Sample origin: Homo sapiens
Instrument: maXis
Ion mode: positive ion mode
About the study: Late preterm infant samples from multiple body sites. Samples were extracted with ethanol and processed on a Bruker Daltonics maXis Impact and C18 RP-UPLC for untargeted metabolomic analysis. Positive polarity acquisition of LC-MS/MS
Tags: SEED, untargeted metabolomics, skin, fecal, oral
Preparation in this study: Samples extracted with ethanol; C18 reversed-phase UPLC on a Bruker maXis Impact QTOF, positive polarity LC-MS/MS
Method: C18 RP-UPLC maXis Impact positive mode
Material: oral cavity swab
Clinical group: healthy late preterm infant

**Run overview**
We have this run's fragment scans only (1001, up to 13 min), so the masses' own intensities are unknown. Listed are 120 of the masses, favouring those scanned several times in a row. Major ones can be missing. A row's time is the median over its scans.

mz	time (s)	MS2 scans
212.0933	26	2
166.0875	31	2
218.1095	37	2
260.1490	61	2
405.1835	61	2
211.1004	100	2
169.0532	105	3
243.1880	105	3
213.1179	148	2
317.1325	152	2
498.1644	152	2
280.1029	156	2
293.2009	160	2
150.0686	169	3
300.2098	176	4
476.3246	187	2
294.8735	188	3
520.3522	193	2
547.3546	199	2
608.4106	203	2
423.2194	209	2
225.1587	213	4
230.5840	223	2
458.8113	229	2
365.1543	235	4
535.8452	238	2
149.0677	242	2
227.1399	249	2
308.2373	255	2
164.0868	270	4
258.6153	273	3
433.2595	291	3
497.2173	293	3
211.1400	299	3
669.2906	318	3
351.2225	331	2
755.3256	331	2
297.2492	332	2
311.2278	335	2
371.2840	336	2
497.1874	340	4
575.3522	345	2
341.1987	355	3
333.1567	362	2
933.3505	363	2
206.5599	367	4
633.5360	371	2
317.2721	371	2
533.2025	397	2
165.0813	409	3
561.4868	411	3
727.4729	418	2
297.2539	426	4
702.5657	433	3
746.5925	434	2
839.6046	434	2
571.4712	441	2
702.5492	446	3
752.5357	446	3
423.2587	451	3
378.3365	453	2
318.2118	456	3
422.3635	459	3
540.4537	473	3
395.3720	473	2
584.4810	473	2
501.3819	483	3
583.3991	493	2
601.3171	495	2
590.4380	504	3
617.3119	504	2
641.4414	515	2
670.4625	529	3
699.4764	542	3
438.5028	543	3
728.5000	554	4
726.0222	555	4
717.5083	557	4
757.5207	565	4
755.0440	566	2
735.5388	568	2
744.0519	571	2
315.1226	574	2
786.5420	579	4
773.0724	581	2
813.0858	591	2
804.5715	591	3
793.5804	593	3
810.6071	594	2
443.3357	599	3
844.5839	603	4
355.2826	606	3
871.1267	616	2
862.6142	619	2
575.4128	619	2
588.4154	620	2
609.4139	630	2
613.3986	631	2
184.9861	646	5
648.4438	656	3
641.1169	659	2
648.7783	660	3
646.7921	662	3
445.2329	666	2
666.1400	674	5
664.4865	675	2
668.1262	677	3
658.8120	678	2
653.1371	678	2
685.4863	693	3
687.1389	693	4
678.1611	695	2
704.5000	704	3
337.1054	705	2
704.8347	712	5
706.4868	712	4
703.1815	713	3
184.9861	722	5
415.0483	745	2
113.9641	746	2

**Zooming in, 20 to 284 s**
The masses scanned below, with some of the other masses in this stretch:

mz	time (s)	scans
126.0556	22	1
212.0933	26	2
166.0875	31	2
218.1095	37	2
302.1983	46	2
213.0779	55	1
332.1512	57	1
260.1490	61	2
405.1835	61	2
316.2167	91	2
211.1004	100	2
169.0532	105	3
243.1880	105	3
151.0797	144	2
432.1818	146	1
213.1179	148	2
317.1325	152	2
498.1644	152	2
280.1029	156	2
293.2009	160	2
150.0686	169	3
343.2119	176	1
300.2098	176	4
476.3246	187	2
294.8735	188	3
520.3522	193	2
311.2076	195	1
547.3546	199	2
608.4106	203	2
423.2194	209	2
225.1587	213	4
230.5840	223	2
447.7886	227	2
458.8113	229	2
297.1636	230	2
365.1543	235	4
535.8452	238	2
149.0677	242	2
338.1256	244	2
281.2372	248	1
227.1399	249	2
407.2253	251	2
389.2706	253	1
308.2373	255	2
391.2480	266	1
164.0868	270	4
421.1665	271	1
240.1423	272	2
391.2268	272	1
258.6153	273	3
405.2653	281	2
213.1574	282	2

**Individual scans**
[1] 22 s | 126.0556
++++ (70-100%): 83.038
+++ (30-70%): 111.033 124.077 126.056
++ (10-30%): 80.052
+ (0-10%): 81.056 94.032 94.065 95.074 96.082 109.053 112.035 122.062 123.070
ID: C6H8NO2+; most likely C6H7NO2 as [M+H]+. No structure assigned.

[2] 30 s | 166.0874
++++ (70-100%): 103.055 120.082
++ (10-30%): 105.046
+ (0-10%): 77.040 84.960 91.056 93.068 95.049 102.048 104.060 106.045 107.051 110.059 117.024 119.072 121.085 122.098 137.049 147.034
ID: Tentative: Phenylalanine (C9H11NO2, [M+H]+), NC(Cc1ccccc1)C(=O)O, or a close isomer. Compound class: Organic acids and derivatives > Carboxylic acids and derivatives.
Peak formulas, by exact mass:
120.082 C8H10N+ (CH2O2 lost)
103.055 C8H7+ (CH5NO2 lost)
95.049 C6H7O+ (C3H5NO lost)
91.056 C7H7+ (C2H5NO2 lost)

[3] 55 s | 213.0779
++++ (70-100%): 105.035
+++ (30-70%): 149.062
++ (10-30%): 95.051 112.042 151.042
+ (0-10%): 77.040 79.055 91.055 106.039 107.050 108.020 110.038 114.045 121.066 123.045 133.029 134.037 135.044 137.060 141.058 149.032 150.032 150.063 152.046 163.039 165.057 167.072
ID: Composition C10H13O5+; not identified further. Possibly formed in the source.
Peak formulas, by exact mass:
167.072 C9H11O3+ (CH2O2 lost)
165.057 C9H9O3+ (CH4O2 lost)
137.060 C8H9O2+ (C2H4O3 lost)
133.029 C8H5O2+
123.045 C7H7O2+ (C3H6O3 lost)
107.050 C7H7O+
105.035 C7H5O+
95.051 C6H7O+
91.055 C7H7+
77.040 C6H5+

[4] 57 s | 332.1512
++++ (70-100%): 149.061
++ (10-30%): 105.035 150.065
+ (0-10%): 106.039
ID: [M+NH4]+ of C18H18O5: Diethylene glycol dibenzoate, O=C(OCCOCCOC(=O)c1ccccc1)c1ccccc1.
Peak formulas, by exact mass:
149.061 C9H9O2+
105.035 C7H5O+ benzoyl
Ranked candidates for C18H18O5 [M+NH4]+:
Diethylene glycol dibenzoate, O=C(OCCOCCOC(=O)c1ccccc1)c1ccccc1 97%
none of these 3%

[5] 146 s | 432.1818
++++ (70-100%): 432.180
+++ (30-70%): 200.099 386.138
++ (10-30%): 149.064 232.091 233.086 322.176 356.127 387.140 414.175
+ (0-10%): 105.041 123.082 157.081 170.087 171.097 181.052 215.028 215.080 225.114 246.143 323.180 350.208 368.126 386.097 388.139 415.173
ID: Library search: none. Formula candidates: C18H30N3O7S+ 0.14. Losses from the precursor: H2O to 414.175, C2H6O to 386.138.

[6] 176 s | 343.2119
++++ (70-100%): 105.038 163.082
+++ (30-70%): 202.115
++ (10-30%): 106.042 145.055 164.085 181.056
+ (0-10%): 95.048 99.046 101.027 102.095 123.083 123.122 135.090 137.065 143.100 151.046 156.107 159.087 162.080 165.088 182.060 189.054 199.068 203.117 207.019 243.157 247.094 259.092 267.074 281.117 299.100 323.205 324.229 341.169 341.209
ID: Tentative composition C16H32NaO6+. This spectrum alone may not be enough to confirm it. Much of the strong signal is not assigned to this ion.

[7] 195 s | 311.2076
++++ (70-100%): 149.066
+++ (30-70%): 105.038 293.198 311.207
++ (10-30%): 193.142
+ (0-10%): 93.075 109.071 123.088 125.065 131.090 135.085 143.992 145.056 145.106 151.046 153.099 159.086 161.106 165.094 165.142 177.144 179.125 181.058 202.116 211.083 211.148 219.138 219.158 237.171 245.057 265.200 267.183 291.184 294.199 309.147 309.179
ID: Composition C15H27N4O3+; not identified further. Another ion of the same compound would help confirm this.
Peak formulas, by exact mass:
311.207 C15H27N4O3+ (precursor)
293.198 C15H25N4O2+ (H2O lost)
267.183 C13H23N4O2+ (C2H4O lost)
265.200 C14H25N4O+ (CH2O2 lost)
237.171 C12H21N4O+ (C3H6O2 lost)
211.083 C8H11N4O3+
161.106 C10H13N2+

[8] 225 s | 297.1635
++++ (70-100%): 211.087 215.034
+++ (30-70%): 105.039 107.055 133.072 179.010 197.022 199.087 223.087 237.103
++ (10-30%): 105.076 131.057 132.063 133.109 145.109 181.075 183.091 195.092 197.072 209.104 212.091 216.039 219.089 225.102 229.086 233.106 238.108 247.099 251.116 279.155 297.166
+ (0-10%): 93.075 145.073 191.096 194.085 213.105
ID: C18H21N2O2+; most likely C18H20N2O2 as [M+H]+. No structure assigned. Much of the strong signal is not assigned to this ion.

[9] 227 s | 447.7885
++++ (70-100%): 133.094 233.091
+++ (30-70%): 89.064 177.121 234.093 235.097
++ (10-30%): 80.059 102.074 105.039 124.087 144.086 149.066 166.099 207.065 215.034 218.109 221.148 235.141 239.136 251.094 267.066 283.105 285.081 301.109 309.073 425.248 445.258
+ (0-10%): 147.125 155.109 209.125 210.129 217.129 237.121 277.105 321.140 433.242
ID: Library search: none. No confident formula. Small ions: 155.109 C9H15O2+, 147.125 C5H15N4O+.

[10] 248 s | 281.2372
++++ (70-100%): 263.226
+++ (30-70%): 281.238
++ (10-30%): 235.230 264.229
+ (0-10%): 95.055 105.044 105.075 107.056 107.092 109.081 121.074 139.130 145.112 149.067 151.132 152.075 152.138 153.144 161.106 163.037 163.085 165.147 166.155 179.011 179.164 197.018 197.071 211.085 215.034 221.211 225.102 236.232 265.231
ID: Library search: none. No confident formula. Losses from the precursor: H2O to 263.226, CH2O2 to 235.230.

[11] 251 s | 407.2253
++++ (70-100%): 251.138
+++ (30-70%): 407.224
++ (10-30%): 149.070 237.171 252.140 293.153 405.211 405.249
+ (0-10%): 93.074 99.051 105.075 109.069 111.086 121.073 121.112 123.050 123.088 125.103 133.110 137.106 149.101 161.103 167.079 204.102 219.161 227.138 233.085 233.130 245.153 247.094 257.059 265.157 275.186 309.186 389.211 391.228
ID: C18H32N4NaO5+; most likely C18H32N4O5 as [M+Na]+. No structure assigned. Another ion of the same compound would help confirm this.
Peak formulas, by exact mass:
407.224 C18H32N4NaO5+ (precursor)
293.153 C15H21N2O4+
233.085 C5H14N4NaO5+
125.103 C5H14N2Na+

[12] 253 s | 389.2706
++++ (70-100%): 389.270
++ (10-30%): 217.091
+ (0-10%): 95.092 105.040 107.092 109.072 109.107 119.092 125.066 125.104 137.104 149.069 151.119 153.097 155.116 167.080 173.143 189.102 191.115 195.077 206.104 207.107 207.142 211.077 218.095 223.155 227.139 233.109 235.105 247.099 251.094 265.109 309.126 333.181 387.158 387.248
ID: Tentative composition C24H37O4+. A better scan would help confirm this.

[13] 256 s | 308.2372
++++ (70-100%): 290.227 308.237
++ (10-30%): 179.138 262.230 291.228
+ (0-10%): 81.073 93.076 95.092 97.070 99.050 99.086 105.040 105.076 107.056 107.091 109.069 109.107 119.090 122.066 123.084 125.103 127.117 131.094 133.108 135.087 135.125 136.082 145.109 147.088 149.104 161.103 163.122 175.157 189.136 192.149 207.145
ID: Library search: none. Formula candidates: C17H30N3O2+ 0.12. Losses from the precursor: H2O to 290.227, CH2O2 to 262.230.

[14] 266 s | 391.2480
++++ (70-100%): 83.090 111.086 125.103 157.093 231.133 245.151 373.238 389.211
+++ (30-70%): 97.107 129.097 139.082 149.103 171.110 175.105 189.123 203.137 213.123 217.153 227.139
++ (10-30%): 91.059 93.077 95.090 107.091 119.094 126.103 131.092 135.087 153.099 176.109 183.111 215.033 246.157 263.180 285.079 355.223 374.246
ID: Tentative composition C21H36NaO5+. Another ion of the same compound would help confirm this. Much of the strong signal is not assigned to this ion.

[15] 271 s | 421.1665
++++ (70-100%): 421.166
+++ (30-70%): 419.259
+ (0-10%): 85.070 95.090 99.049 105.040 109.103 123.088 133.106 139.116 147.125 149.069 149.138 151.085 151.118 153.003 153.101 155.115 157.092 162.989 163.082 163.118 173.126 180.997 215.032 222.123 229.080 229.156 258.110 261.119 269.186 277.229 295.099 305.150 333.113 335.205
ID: Tentative composition C23H26NaO6+. Another ion of the same compound would help confirm this.

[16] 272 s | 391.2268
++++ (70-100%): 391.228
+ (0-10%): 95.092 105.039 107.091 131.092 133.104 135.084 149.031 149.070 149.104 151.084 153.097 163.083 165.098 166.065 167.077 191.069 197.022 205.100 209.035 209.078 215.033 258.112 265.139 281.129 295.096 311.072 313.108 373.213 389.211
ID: Tentative composition C20H33F2O5+. A better scan would help confirm this.

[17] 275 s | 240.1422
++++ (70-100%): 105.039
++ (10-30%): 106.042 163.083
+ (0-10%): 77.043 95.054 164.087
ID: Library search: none. Formula candidates: C13H22NOS+ 0.26.

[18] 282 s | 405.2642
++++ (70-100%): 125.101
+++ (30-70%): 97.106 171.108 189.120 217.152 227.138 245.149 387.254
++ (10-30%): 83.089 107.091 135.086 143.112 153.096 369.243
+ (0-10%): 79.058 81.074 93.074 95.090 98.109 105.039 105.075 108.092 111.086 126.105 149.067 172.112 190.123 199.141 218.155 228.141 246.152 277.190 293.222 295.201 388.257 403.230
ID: Composition C24H37O5+; not identified further. A better scan would help confirm this. Much of the strong signal is not assigned to this ion.

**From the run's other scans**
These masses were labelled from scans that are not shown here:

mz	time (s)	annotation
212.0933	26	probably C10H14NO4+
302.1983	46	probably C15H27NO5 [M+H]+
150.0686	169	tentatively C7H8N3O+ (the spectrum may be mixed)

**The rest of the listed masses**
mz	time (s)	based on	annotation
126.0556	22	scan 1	probably C6H7NO2 [M+H]+
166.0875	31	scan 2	tentatively Phenylalanine or an isomer, C9H11NO2 [M+H]+
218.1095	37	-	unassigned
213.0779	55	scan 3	C10H13O5+
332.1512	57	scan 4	Diethylene glycol dibenzoate, C18H18O5 [M+NH4]+, usually a lab contaminant
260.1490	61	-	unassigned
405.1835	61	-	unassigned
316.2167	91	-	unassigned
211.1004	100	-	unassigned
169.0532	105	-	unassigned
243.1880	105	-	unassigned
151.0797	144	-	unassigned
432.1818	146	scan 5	unassigned
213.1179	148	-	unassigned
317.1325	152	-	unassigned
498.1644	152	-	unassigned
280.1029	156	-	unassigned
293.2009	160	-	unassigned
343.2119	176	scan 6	tentatively C16H32NaO6+ (the spectrum may be mixed)
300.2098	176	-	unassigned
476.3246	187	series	probably a PEG-type polymer or detergent, in a series 44.026 Da apart in neutral mass
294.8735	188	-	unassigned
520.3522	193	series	probably a PEG-type polymer or detergent, in a series 44.026 Da apart in neutral mass
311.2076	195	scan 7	probably C15H27N4O3+
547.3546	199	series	probably a PEG-type polymer or detergent, in a series 44.026 Da apart in neutral mass
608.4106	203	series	probably a PEG-type polymer or detergent, in a series 44.026 Da apart in neutral mass
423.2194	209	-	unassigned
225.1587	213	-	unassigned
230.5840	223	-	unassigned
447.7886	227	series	probably a PEG-type polymer or detergent, in a series 44.026 Da apart in neutral mass
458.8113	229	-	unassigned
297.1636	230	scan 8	probably C18H20N2O2 [M+H]+ (the spectrum may be mixed)
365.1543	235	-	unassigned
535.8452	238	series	probably a PEG-type polymer or detergent, in a series 44.026 Da apart in neutral mass
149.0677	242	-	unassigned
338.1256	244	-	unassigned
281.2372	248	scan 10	unassigned
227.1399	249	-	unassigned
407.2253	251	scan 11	probably C18H32N4O5 [M+Na]+
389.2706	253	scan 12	tentatively C24H37O4+
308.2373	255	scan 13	unassigned
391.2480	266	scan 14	tentatively C21H36NaO5+ (the spectrum may be mixed)
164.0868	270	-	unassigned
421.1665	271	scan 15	tentatively C23H26NaO6+
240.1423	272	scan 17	unassigned
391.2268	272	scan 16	tentatively C20H33F2O5+
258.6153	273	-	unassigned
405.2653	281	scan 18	probably C24H37O5+ (the spectrum may be mixed)
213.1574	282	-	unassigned